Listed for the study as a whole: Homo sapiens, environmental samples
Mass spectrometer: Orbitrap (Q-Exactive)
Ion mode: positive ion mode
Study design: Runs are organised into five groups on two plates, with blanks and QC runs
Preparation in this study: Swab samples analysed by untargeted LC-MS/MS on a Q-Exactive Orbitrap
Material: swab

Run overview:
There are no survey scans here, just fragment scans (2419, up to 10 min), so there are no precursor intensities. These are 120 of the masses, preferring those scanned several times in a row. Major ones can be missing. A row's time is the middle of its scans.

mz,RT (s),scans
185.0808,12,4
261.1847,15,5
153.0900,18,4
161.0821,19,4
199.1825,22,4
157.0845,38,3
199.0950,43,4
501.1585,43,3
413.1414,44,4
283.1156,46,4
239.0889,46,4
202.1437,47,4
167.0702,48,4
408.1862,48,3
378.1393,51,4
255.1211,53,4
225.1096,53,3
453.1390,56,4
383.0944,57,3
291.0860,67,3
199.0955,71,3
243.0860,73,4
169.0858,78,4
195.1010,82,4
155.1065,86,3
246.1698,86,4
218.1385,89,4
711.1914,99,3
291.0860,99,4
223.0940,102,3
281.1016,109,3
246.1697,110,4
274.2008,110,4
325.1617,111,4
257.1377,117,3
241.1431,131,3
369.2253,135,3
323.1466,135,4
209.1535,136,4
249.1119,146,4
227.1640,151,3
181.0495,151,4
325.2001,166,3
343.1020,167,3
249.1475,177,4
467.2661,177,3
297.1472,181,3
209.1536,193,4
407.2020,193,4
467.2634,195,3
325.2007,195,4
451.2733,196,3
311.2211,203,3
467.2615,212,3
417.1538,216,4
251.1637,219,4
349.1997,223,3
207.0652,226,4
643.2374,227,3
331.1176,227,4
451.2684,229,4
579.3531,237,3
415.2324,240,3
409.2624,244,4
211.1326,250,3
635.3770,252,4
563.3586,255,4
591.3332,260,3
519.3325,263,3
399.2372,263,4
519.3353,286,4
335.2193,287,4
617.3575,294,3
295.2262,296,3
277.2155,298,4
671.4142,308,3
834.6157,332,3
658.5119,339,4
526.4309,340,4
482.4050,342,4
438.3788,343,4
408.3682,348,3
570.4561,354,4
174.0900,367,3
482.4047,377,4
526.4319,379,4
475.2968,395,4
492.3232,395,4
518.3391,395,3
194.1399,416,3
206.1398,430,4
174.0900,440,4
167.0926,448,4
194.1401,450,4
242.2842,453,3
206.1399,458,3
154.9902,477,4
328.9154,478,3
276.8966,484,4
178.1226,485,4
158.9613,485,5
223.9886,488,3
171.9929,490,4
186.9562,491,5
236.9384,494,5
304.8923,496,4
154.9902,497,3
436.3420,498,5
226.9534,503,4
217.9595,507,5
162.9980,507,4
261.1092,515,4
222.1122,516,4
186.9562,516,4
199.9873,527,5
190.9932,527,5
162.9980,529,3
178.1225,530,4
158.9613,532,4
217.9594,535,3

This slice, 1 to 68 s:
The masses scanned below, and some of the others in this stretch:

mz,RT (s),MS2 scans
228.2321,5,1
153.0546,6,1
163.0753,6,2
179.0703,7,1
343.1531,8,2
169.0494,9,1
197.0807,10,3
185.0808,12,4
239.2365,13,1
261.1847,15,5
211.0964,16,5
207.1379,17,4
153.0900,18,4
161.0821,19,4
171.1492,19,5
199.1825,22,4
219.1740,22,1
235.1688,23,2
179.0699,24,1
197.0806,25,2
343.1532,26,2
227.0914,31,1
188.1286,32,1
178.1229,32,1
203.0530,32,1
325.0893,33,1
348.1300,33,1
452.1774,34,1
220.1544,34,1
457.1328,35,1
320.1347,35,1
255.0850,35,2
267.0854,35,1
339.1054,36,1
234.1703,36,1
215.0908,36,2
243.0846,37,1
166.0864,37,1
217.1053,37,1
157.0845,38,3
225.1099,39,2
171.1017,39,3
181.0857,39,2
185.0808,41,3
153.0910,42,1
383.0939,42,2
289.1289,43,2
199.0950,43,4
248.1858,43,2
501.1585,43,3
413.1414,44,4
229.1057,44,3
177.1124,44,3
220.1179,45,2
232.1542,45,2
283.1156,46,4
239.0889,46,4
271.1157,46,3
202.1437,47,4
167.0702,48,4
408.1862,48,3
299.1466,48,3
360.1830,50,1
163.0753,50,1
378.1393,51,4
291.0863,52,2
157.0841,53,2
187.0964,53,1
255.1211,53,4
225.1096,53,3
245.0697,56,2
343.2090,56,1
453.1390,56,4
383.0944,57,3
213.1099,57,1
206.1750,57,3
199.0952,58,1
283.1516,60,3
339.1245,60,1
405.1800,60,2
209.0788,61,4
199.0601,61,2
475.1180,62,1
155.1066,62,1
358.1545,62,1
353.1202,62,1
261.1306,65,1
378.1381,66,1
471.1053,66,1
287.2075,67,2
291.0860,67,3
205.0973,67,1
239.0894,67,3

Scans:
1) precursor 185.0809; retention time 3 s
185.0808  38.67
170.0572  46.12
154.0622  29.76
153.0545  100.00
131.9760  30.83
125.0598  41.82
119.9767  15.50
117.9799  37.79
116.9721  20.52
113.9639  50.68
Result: C9H13O4+; most likely C9H12O4 as [M+H]+. No structure assigned. (p = 0.99).
Structure candidates for C9H12O4 [M+H]+, most likely first: 3,4,5-Trimethoxyphenol, COc1cc(O)cc(OC)c1OC, p=11%; 2,4,5-trimethoxyphenol, COc1cc(OC)c(OC)cc1O, p=6%; ubiquinol-0, COc1c(O)cc(C)c(O)c1OC, p=4%; none of these, p=79%
Annotated peaks: m/z 125.0598 C7H9O2+ (C2H4O2 lost); m/z 153.0545 C8H9O3+ (CH4O lost); m/z 154.0622 C8H10O3+•; m/z 170.0572 C8H10O4+•; m/z 185.0808 C9H13O4+ (precursor)

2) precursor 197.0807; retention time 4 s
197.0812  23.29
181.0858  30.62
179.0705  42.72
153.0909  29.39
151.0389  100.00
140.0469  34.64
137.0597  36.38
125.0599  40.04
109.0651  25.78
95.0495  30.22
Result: C10H13O4+; most likely C10H12O4 as [M+H]+. No structure assigned. (p = 0.84).
Annotated peaks: m/z 95.0495 C6H7O+ (C4H6O3 lost); m/z 109.0651 C7H9O+ (C3H4O3 lost); m/z 125.0599 C7H9O2+ (C3H4O2 lost); m/z 137.0597 C8H9O2+ (C2H4O2 lost); m/z 140.0469 C7H8O3+•; m/z 151.0389 C8H7O3+ (C2H6O lost); m/z 179.0705 C10H11O3+ (H2O lost); m/z 197.0812 C10H13O4+ (precursor)

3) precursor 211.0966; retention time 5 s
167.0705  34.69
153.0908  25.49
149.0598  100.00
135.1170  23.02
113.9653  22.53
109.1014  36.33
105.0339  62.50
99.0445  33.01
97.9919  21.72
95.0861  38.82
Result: C11H15O4+; most likely C11H14O4 as [M+H]+. No structure assigned. (p = 0.97).
Structure candidates for C11H14O4 [M+H]+, most likely first: 2-(2-Hydroxyethoxy)ethyl benzoate, O=C(OCCOCCO)c1ccccc1, p=13%; none of these, p=87%
Annotated peaks: m/z 95.0861 C7H11+ (C4H4O4 lost); m/z 99.0445 C5H7O2+ (C6H8O2 lost); m/z 105.0339 C7H5O+ (C4H10O3 lost); m/z 109.1014 C8H13+ (C3H2O4 lost); m/z 149.0598 C9H9O2+ (C2H6O2 lost); m/z 167.0705 C9H11O3+ (C2H4O lost)

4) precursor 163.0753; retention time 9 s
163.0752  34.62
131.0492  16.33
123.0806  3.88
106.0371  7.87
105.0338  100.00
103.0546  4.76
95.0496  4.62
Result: Ion formula C10H11O2+; adduct and structure open. (p = 1.00).
Structure candidates for C10H10O2 [M+H]+, most likely first: Allyl benzoate, C=CCOC(=O)c1ccccc1, p=29%; Benzoylacetone, CC(=O)CC(=O)c1ccccc1, p=5%; none of these, p=66%
Annotated peaks: m/z 95.0496 C6H7O+ (C4H4O lost); m/z 103.0546 C8H7+ (C2H4O2 lost); m/z 105.0338 C7H5O+ (C3H6O lost); m/z 131.0492 C9H7O+ (CH4O lost); m/z 163.0752 C10H11O2+ (precursor)

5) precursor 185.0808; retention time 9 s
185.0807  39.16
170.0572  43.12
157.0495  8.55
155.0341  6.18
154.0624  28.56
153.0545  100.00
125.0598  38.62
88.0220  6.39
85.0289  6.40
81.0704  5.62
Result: C9H13O4+; most likely C9H12O4 as [M+H]+. No structure assigned. (p = 0.99).
Annotated peaks: m/z 81.0704 C6H9+ (C3H4O4 lost); m/z 85.0289 C4H5O2+ (C5H8O2 lost); m/z 125.0598 C7H9O2+ (C2H4O2 lost); m/z 153.0545 C8H9O3+ (CH4O lost); m/z 154.0624 C8H10O3+•; m/z 155.0341 C7H7O4+ (C2H6 lost); m/z 157.0495 C7H9O4+ (C2H4 lost); m/z 170.0572 C8H10O4+•; m/z 185.0807 C9H13O4+ (precursor)

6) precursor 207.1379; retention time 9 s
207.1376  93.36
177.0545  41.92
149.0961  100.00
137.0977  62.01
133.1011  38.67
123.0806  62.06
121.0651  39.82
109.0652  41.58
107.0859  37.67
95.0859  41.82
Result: Ion formula C13H19O2+; adduct and structure open. (p = 1.00).
Annotated peaks: m/z 95.0859 C7H11+ (C6H8O2 lost); m/z 107.0859 C8H11+ (C5H8O2 lost); m/z 109.0652 C7H9O+ (C6H10O lost); m/z 121.0651 C8H9O+ (C5H10O lost); m/z 207.1376 C13H19O2+ (precursor)

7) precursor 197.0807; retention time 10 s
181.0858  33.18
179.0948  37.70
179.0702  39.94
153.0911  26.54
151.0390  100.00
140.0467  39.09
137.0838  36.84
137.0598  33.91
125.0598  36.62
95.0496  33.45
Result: C10H13O4+; most likely C10H12O4 as [M+H]+. No structure assigned. (p = 0.87).
Annotated peaks: m/z 95.0496 C6H7O+ (C4H6O3 lost); m/z 125.0598 C7H9O2+ (C3H4O2 lost); m/z 137.0598 C8H9O2+ (C2H4O2 lost); m/z 140.0467 C7H8O3+•; m/z 151.0390 C8H7O3+ (C2H6O lost); m/z 179.0702 C10H11O3+ (H2O lost)

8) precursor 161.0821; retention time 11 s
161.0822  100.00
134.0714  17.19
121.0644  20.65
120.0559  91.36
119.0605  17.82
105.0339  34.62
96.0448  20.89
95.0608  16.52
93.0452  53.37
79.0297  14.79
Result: Ion formula C8H9N4+; adduct and structure open. (p = 0.97).
Annotated peaks: m/z 79.0297 C4H3N2+ (C4H6N2 lost); m/z 93.0452 C5H5N2+ (C3H4N2 lost); m/z 95.0608 C5H7N2+ (C3H2N2 lost); m/z 119.0605 C7H7N2+ (CH2N2 lost); m/z 120.0559 C6H6N3+ (C2H3N lost); m/z 121.0644 C6H7N3+•; m/z 134.0714 C7H8N3+ (HCN lost); m/z 161.0822 C8H9N4+ (precursor)

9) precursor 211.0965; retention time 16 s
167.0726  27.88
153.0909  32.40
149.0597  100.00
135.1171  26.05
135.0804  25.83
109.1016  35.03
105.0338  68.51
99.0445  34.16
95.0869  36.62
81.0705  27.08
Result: Ion formula C11H15O4+; adduct and structure open. (p = 1.00).
Annotated peaks: m/z 81.0705 C6H9+ (C5H6O4 lost); m/z 99.0445 C5H7O2+ (C6H8O2 lost); m/z 105.0338 C7H5O+ (C4H10O3 lost); m/z 109.1016 C8H13+ (C3H2O4 lost); m/z 149.0597 C9H9O2+ (C2H6O2 lost)

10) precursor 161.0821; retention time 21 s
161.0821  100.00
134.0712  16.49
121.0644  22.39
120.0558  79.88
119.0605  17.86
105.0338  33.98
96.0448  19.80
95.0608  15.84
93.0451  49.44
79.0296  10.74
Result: Ion formula C8H9N4+; adduct and structure open. (p = 0.97).
Annotated peaks: m/z 79.0296 C4H3N2+ (C4H6N2 lost); m/z 93.0451 C5H5N2+ (C3H4N2 lost); m/z 95.0608 C5H7N2+ (C3H2N2 lost); m/z 119.0605 C7H7N2+ (CH2N2 lost); m/z 120.0558 C6H6N3+ (C2H3N lost); m/z 121.0644 C6H7N3+•; m/z 134.0712 C7H8N3+ (HCN lost); m/z 161.0821 C8H9N4+ (precursor)

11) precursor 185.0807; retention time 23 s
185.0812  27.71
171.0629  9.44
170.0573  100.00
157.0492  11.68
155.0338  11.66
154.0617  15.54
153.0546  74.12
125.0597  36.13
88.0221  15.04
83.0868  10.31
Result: C9H13O4+; most likely C9H12O4 as [M+H]+. No structure assigned. (p = 0.99).
Annotated peaks: m/z 125.0597 C7H9O2+ (C2H4O2 lost); m/z 153.0546 C8H9O3+ (CH4O lost); m/z 154.0617 C8H10O3+•; m/z 155.0338 C7H7O4+ (C2H6 lost); m/z 157.0492 C7H9O4+ (C2H4 lost); m/z 170.0573 C8H10O4+•; m/z 185.0812 C9H13O4+ (precursor)

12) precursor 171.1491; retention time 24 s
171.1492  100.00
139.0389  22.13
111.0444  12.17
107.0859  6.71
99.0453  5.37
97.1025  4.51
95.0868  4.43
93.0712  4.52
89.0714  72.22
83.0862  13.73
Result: C9H19N2O+; most likely C9H18N2O as [M+H]+. No structure assigned. (p = 0.91).
Structure candidates for C9H18N2O [M+H]+, most likely first: 3-Cyclohexyl-1,1-dimethylurea, CN(C)C(=O)NC1CCCCC1, p=25%; 1-Cyclohexyl-3-ethylurea, CCNC(=O)NC1CCCCC1, p=5%; none of these, p=70%
Annotated peaks: m/z 83.0862 C6H11+ (C3H8N2O lost); m/z 89.0714 C3H9N2O+ (C6H10 lost); m/z 107.0859 C8H11+; m/z 171.1492 C9H19N2O+ (precursor)

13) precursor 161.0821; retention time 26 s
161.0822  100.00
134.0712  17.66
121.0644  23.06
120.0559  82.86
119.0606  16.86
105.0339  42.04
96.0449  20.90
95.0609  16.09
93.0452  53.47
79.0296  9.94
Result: Ion formula C8H9N4+; adduct and structure open. (p = 0.97).
Annotated peaks: m/z 79.0296 C4H3N2+ (C4H6N2 lost); m/z 93.0452 C5H5N2+ (C3H4N2 lost); m/z 95.0609 C5H7N2+ (C3H2N2 lost); m/z 119.0606 C7H7N2+ (CH2N2 lost); m/z 120.0559 C6H6N3+ (C2H3N lost); m/z 121.0644 C6H7N3+•; m/z 134.0712 C7H8N3+ (HCN lost); m/z 161.0822 C8H9N4+ (precursor)

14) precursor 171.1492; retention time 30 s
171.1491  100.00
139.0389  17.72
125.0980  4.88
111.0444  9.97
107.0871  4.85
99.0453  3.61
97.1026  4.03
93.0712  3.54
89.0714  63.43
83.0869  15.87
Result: C9H19N2O+; most likely C9H18N2O as [M+H]+. No structure assigned. (p = 0.90).
Structure candidates for C9H18N2O [M+H]+, most likely first: 3-Cyclohexyl-1,1-dimethylurea, CN(C)C(=O)NC1CCCCC1, p=25%; 1-Cyclohexyl-3-ethylurea, CCNC(=O)NC1CCCCC1, p=5%; none of these, p=70%
Annotated peaks: m/z 89.0714 C3H9N2O+ (C6H10 lost); m/z 171.1491 C9H19N2O+ (precursor)

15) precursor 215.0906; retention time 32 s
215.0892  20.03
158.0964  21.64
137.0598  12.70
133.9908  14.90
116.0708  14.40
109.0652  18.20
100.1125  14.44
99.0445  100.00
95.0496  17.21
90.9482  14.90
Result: Ion formula C10H15O5+; adduct and structure open. This ion alone may not settle the call. (p = 0.93).
Annotated peaks: m/z 95.0496 C6H7O+ (C4H8O4 lost); m/z 99.0445 C5H7O2+ (C5H8O3 lost); m/z 109.0652 C7H9O+ (C3H6O4 lost); m/z 137.0598 C8H9O2+ (C2H6O3 lost); m/z 215.0892 C10H15O5+ (precursor)

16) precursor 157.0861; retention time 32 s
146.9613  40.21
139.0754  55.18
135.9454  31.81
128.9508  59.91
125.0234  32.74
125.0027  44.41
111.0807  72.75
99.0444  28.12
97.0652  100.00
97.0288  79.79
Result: C8H13O3+; most likely C8H12O3 as [M+H]+. No structure assigned. (p = 0.91).
Annotated peaks: m/z 97.0288 C5H5O2+ (C3H8O lost); m/z 97.0652 C6H9O+ (C2H4O2 lost); m/z 99.0444 C5H7O2+ (C3H6O lost); m/z 111.0807 C7H11O+ (CH2O2 lost); m/z 139.0754 C8H11O2+ (H2O lost)

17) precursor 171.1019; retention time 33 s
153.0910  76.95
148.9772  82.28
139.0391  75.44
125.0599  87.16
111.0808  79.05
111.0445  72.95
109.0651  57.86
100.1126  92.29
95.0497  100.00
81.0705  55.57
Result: C9H15O3+; most likely C9H14O3 as [M+H]+. No structure assigned. (p = 0.97).
Annotated peaks: m/z 81.0705 C6H9+ (C3H6O3 lost); m/z 95.0497 C6H7O+ (C3H8O2 lost); m/z 109.0651 C7H9O+ (C2H6O2 lost); m/z 111.0445 C6H7O2+ (C3H8O lost); m/z 111.0808 C7H11O+ (C2H4O2 lost); m/z 125.0599 C7H9O2+ (C2H6O lost)

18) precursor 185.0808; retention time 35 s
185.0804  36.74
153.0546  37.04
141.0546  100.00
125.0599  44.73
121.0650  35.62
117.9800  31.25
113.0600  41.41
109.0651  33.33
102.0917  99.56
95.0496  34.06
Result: C9H13O4+; most likely C9H12O4 as [M+H]+. No structure assigned. (p = 0.96).
Annotated peaks: m/z 95.0496 C6H7O+ (C3H6O3 lost); m/z 109.0651 C7H9O+ (C2H4O3 lost); m/z 113.0600 C6H9O2+ (C3H4O2 lost); m/z 121.0650 C8H9O+ (CH2O2 + H2O lost); m/z 125.0599 C7H9O2+ (C2H4O2 lost); m/z 141.0546 C7H9O3+ (C2H4O lost); m/z 153.0546 C8H9O3+ (CH4O lost); m/z 185.0804 C9H13O4+ (precursor)

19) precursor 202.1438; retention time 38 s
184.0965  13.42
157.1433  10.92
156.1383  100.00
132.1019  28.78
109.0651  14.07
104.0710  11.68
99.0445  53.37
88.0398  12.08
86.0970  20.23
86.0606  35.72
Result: C10H20NO3+; most likely C10H19NO3 as [M+H]+. No structure assigned. (p = 0.97).
Annotated peaks: m/z 86.0606 C4H8NO+ (C6H12O2 lost); m/z 86.0970 C5H12N+ (C5H8O3 lost); m/z 88.0398 C3H6NO2+ (C7H14O lost); m/z 99.0445 C5H7O2+ (C5H13NO lost); m/z 104.0710 C4H10NO2+ (C6H10O lost); m/z 109.0651 C7H9O+; m/z 132.1019 C6H14NO2+ (C4H6O lost); m/z 156.1383 C9H18NO+ (CH2O2 lost)

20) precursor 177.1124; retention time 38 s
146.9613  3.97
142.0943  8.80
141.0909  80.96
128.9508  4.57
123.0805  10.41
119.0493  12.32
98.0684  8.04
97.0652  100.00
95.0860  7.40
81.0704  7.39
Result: C8H17O4+; most likely C8H16O4 as [M+H]+. No structure assigned. (p = 0.97).
Structure candidates for C8H16O4 [M+H]+, most likely first: CC(O)C1(O)CCC(O)OC1C (in silico), p=18%; 2,3-Dihydropyrenophorolic acid, CC(O)CCC(O)CCC(=O)O, p=4%; none of these, p=78%
Annotated peaks: m/z 81.0704 C6H9+; m/z 95.0860 C7H11+; m/z 97.0652 C6H9O+; m/z 141.0909 C8H13O2+ (2 H2O lost)

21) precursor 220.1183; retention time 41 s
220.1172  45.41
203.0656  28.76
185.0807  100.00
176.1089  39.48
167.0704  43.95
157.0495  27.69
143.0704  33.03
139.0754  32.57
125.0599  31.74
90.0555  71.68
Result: C9H18NO5+; most likely C9H17NO5 as [M+H]+. No structure assigned. (p = 0.91).
Annotated peaks: m/z 90.0555 C3H8NO2+ (C6H10O3 lost); m/z 125.0599 C7H9O2+; m/z 139.0754 C8H11O2+; m/z 143.0704 C7H11O3+ (C2H7NO2 lost); m/z 157.0495 C7H9O4+; m/z 167.0704 C9H11O3+ (2 H2O + NH3 lost); m/z 185.0807 C9H13O4+ (H2O + NH3 lost); m/z 220.1172 C9H18NO5+ (precursor)

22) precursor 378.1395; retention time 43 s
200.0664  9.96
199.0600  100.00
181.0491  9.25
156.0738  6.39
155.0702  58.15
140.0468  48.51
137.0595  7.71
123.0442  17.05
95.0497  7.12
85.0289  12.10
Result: Glucosyringic acid, COc1cc(C(=O)O)cc(OC)c1OC1OC(CO)C(O)C(O)C1O or a close isomer (C15H20O10, [M+NH4]+). (p = 0.94).
Structure candidates for C15H20O10 [M+NH4]+, most likely first: Glucosyringic acid, COc1cc(C(=O)O)cc(OC)c1OC1OC(CO)C(O)C(O)C1O, p=40%; Benzoic acid + 1O, 2MeO, O-Hex, COc1cc(C(=O)OC2OC(CO)C(O)C(O)C2O)cc(OC)c1O, p=12%; none of these, p=48%
Annotated peaks: m/z 85.0289 C4H5O2+; m/z 95.0497 C6H7O+; m/z 123.0442 C7H7O2+; m/z 137.0595 C8H9O2+; m/z 140.0468 C7H8O3+•; m/z 155.0702 C8H11O3+; m/z 181.0491 C9H9O4+ (C6H15NO6 lost); m/z 199.0600 C9H11O5+ (C6H13NO5 lost)

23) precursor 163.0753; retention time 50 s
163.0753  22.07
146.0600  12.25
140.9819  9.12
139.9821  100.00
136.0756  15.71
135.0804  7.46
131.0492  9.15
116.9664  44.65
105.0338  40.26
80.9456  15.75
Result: Ion formula C10H11O2+; adduct and structure open. Much of the strong signal is not assigned to this ion.

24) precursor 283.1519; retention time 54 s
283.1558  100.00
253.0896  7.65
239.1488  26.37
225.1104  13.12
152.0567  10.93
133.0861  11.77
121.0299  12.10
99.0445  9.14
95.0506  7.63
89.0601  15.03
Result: Best ion formula, uncertain: C15H23O5+. The call may need more than this one scan.

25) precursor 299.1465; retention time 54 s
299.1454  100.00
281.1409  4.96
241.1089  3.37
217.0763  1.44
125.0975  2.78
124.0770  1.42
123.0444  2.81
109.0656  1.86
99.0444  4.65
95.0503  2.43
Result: Best ion formula, uncertain: C13H24NaO6+. A better scan would help confirm this.

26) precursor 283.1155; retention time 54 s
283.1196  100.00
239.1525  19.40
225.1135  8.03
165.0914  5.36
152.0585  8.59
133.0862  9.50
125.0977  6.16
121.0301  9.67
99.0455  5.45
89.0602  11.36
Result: Best ion formula, uncertain: C14H19O6+. The call may need more than this one scan.

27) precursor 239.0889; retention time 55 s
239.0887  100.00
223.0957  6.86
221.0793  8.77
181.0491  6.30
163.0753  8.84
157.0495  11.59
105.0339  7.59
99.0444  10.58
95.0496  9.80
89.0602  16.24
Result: Losses from the precursor: H2O to 221.0793. Fragments with one fitting formula: 99.0444 C5H7O2+, 95.0496 C6H7O+, 89.0602 C4H9O2+. Commonly read as 89.0602 (polyethylene glycol unit), though other structures fit. Candidate ion formulas, none certain: C10H16NaO5+ 0.18. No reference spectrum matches.

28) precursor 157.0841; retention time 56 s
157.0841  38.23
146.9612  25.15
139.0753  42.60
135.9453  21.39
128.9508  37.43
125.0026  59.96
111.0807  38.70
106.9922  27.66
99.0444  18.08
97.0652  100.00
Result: Best ion formula, uncertain: C6H14NaO3+. The call may need more than this one scan. Much of the strong signal is not assigned to this ion.

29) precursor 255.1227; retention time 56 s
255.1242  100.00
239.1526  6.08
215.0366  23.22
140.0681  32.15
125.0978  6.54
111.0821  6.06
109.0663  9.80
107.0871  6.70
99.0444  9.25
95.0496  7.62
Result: Best ion formula, uncertain: C13H19O5+. This ion alone may not settle the call.

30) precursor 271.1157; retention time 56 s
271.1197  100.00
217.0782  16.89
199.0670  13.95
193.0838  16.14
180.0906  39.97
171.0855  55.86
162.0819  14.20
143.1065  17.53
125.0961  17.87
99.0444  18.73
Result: Fragments with one fitting formula: 99.0444 C5H7O2+. Formula: undetermined. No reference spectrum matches.

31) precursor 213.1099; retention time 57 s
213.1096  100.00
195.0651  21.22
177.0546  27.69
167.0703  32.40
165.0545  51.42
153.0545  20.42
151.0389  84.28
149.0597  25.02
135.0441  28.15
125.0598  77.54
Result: Best ion formula, uncertain: C9H18NaO4+. The call may need more than this one scan. Much of the strong signal is not assigned to this ion.

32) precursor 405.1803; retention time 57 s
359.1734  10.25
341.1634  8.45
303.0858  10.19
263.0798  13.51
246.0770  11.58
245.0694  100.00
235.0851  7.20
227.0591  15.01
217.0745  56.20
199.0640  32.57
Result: Candidate ion formulas, none certain: C16H29N4O6S+ 0.29. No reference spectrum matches.

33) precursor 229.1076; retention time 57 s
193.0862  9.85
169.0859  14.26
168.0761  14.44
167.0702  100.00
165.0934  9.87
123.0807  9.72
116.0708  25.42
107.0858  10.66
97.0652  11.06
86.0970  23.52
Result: Losses from the precursor: C2H4O2 to 169.0859, C5H8O4 to 97.0652. Fragments with one fitting formula: 107.0858 C8H11+, 97.0652 C6H9O+, 86.0970 C5H12N+. Commonly read as 86.0970 (leucine or isoleucine immonium), though other structures fit. Formula: undetermined. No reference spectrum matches.

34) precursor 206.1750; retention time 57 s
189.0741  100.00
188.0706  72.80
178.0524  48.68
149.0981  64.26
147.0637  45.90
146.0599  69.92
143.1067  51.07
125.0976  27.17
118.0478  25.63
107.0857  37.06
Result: Best ion formula, uncertain: C10H24NO3+. Much of the strong signal is not assigned to this ion.

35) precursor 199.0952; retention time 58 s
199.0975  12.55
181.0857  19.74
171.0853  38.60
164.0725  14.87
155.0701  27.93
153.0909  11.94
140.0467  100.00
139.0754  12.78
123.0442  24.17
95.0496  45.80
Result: C10H15O4+; most likely C10H14O4 as [M+H]+. No structure assigned. A better scan would help confirm this. (p = 0.86).
Annotated peaks: m/z 95.0496 C6H7O+ (C4H8O3 lost); m/z 123.0442 C7H7O2+ (C3H8O2 lost); m/z 139.0754 C8H11O2+ (C2H4O2 lost); m/z 140.0467 C7H8O3+•; m/z 155.0701 C8H11O3+ (C2H4O lost); m/z 181.0857 C10H13O3+ (H2O lost); m/z 199.0975 C10H15O4+ (precursor)

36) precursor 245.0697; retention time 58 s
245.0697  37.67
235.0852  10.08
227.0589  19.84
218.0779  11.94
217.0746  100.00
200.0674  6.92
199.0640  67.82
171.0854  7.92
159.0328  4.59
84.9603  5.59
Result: Likely metal adduct ion. (p = 0.85)

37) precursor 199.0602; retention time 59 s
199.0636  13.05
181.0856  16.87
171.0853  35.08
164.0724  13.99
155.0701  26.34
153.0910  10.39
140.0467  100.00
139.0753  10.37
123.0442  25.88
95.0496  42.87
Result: [M+H]+ of C9H10O5; a weak lead is Syringic acid, COc1cc(C(=O)O)cc(OC)c1O or something close to it. (p = 0.53).
Structure candidates for C9H10O5 [M+H]+, most likely first: Syringic acid, COc1cc(C(=O)O)cc(OC)c1O, p=33%; 3-Hydroxy-4,5-dimethoxybenzoic acid, COc1cc(C(=O)O)cc(O)c1OC, p=16%; none of these, p=51%
Annotated peaks: m/z 95.0496 C6H7O+ (C3H4O4 lost); m/z 123.0442 C7H7O2+ (C2H4O3 lost); m/z 140.0467 C7H8O3+•; m/z 155.0701 C8H11O3+ (CO2 lost)

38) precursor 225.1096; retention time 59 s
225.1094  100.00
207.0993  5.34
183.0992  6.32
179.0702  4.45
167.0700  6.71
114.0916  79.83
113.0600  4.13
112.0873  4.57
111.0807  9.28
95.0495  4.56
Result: Best ion formula, uncertain: C10H18NaO4+.

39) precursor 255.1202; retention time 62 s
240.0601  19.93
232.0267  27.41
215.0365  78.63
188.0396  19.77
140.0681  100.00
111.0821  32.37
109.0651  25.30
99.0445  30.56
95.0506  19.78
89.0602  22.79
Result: Fragments with one fitting formula: 99.0445 C5H7O2+, 89.0602 C4H9O2+. Commonly read as 89.0602 (polyethylene glycol unit), though other structures fit. Formula: undetermined. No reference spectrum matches.

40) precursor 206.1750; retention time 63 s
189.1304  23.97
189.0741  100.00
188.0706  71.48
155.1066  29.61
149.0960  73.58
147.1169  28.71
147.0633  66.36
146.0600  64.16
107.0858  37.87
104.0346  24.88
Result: Best ion formula, uncertain: C10H24NO3+. Much of the strong signal is not assigned to this ion.

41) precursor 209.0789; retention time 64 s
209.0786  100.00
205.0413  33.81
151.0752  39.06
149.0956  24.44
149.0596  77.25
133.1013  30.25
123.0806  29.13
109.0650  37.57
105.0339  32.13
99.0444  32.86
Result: C9H14NaO4+; most likely C9H14O4 as [M+Na]+. No structure assigned. A better scan would help confirm this. (p = 0.79).
Annotated peaks: m/z 99.0444 C5H7O2+ (C4H7NaO2 lost); m/z 105.0339 C7H5O+; m/z 109.0650 C7H9O+ (C2H5NaO3 lost); m/z 149.0596 C9H9O2+; m/z 151.0752 C9H11O2+; m/z 209.0786 C9H14NaO4+ (precursor)

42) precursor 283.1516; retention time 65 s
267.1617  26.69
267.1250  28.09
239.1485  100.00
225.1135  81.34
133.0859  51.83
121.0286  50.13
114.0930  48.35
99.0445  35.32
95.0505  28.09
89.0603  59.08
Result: Fragments with one fitting formula: 99.0445 C5H7O2+, 89.0603 C4H9O2+. Commonly read as 89.0603 (polyethylene glycol unit), though other structures fit. Formula: undetermined. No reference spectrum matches.

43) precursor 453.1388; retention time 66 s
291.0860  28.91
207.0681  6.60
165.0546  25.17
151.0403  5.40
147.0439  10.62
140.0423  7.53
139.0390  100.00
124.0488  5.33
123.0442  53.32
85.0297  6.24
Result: [M+H]+ of C21H24O11; a weak lead is Catechin 7-O-glucopyranoside, OCC1OC(Oc2cc(O)c3c(c2)OC(c2ccc(O)c(O)c2)C(O)C3)C(O)C(O)C1O or something close to it. (p = 0.50).
Annotated peaks: m/z 123.0442 C7H7O2+; m/z 139.0390 C7H7O3+; m/z 147.0439 C9H7O2+; m/z 165.0546 C9H9O3+; m/z 291.0860 C15H15O6+ (C6H10O5 lost)

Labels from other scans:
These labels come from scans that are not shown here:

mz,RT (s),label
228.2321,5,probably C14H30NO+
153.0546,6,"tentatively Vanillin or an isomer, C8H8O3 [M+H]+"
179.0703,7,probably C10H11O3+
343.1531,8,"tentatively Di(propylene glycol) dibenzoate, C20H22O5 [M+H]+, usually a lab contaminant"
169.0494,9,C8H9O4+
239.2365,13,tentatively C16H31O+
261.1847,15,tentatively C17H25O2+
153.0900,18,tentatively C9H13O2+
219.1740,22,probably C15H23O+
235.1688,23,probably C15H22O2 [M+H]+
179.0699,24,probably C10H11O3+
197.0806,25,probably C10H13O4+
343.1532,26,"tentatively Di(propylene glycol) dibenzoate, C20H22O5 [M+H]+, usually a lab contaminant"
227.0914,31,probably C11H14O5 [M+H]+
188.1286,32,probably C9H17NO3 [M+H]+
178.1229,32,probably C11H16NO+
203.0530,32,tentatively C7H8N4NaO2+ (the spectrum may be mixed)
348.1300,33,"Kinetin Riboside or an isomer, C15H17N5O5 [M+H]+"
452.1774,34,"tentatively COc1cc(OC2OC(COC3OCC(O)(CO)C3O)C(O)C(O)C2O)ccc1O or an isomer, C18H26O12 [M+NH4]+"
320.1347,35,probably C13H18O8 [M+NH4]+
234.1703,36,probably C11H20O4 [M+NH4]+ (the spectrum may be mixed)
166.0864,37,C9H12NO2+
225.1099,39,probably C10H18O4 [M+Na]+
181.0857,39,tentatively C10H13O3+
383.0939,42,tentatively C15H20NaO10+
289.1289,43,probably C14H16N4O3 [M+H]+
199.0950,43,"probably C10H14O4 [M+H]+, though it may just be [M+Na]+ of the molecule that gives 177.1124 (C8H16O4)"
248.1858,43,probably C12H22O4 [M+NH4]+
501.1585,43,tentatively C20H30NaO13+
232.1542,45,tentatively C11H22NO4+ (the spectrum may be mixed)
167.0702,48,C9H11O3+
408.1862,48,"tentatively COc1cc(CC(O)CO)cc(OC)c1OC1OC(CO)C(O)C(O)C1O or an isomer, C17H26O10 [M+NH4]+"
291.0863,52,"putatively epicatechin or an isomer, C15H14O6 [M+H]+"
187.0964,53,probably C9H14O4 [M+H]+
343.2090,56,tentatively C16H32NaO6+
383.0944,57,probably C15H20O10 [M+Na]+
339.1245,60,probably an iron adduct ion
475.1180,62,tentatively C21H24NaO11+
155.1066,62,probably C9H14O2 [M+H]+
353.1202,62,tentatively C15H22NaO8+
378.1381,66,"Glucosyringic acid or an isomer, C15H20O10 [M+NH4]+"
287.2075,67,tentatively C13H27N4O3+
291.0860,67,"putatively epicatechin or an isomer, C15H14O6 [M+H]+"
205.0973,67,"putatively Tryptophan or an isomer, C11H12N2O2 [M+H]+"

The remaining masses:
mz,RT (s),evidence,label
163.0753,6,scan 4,C10H11O2+
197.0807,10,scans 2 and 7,probably C10H12O4 [M+H]+
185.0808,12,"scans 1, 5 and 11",probably C9H12O4 [M+H]+
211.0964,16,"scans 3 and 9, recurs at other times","probably C11H14O4 [M+H]+ (perhaps background, or a peak's tail)"
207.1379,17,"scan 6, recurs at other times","C13H19O2+ (perhaps background, or a peak's tail)"
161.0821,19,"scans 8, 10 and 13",C8H9N4+
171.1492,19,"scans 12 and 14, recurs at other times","probably C9H18N2O [M+H]+ (perhaps background, or a peak's tail)"
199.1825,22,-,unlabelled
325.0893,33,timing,probably [M+Na]+ of the molecule that gives 320.1347 (C13H18O8)
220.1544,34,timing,probably [M+NH4]+ of the molecule that gives 225.1099 (C10H18O4)
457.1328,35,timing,probably [M+Na]+ of the molecule that gives 452.1774 (C18H26O12)
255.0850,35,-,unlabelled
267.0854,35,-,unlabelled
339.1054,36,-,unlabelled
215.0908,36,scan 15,probably C10H15O5+
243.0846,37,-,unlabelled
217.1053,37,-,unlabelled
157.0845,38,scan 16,probably C8H12O3 [M+H]+
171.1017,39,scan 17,probably C9H14O3 [M+H]+
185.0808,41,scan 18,probably C9H12O4 [M+H]+
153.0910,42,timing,probably [M+H-H2O]+ of the molecule that gives 171.1017 (C9H14O3)
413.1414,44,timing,probably [M+Na]+ of the molecule that gives 408.1862 (tentatively COc1cc(CC(O)CO)cc(OC)c1OC1OC(CO)C(O)C(O)C1O or an isomer)
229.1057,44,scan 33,unlabelled
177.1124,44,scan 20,probably C8H16O4 [M+H]+
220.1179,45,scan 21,probably C9H17NO5 [M+H]+
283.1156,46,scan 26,tentatively C14H19O6+
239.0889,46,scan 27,unlabelled
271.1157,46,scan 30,unlabelled
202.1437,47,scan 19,probably C10H19NO3 [M+H]+
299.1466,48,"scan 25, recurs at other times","tentatively C13H24NaO6+ (perhaps background, or a peak's tail)"
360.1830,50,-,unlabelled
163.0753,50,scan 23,probably C10H11O2+ (the spectrum may be mixed)
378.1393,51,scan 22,"Glucosyringic acid or an isomer, C15H20O10 [M+NH4]+"
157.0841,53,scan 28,tentatively C6H14NaO3+ (the spectrum may be mixed)
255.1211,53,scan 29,tentatively C13H19O5+
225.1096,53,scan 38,tentatively C10H18NaO4+
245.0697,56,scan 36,probably a metal adduct ion
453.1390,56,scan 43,"tentatively Catechin 7-O-glucopyranoside or an isomer, C21H24O11 [M+H]+"
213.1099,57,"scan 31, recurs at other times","tentatively C9H18NaO4+ (the spectrum may be mixed) (perhaps background, or a peak's tail)"
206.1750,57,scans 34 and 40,tentatively C10H24NO3+ (the spectrum may be mixed)
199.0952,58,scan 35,probably C10H14O4 [M+H]+
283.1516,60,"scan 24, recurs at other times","tentatively C15H23O5+ (perhaps background, or a peak's tail)"
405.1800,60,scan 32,unlabelled
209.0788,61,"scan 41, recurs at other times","probably C9H14O4 [M+Na]+ (perhaps background, or a peak's tail)"
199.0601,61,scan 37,"tentatively Syringic acid or an isomer, C9H10O5 [M+H]+"
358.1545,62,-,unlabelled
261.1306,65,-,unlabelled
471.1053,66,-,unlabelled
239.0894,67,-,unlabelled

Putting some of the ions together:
- At 34 s, 2 masses probably come from one molecule, tentatively COc1cc(OC2OC(COC3OCC(O)(CO)C3O)C(O)C(O)C2O)ccc1O or an isomer (C18H26O12): 452.1774 [M+NH4]+ and 457.1328 [M+Na]+.
- At 35 s, 2 masses probably come from one molecule, C13H18O8: 320.1347 [M+NH4]+ and 325.0893 [M+Na]+.
- At 39 s, 2 masses probably come from one molecule, C10H18O4: 225.1099 [M+Na]+ and 220.1544 [M+NH4]+.
- At 39 s, 2 masses probably come from one molecule, C9H14O3: 171.1017 [M+H]+ and 153.0910 [M+H-H2O]+.
- At 48 s, 2 masses probably come from one molecule, tentatively COc1cc(CC(O)CO)cc(OC)c1OC1OC(CO)C(O)C(O)C1O or an isomer (C17H26O10): 408.1862 [M+NH4]+ and 413.1414 [M+Na]+.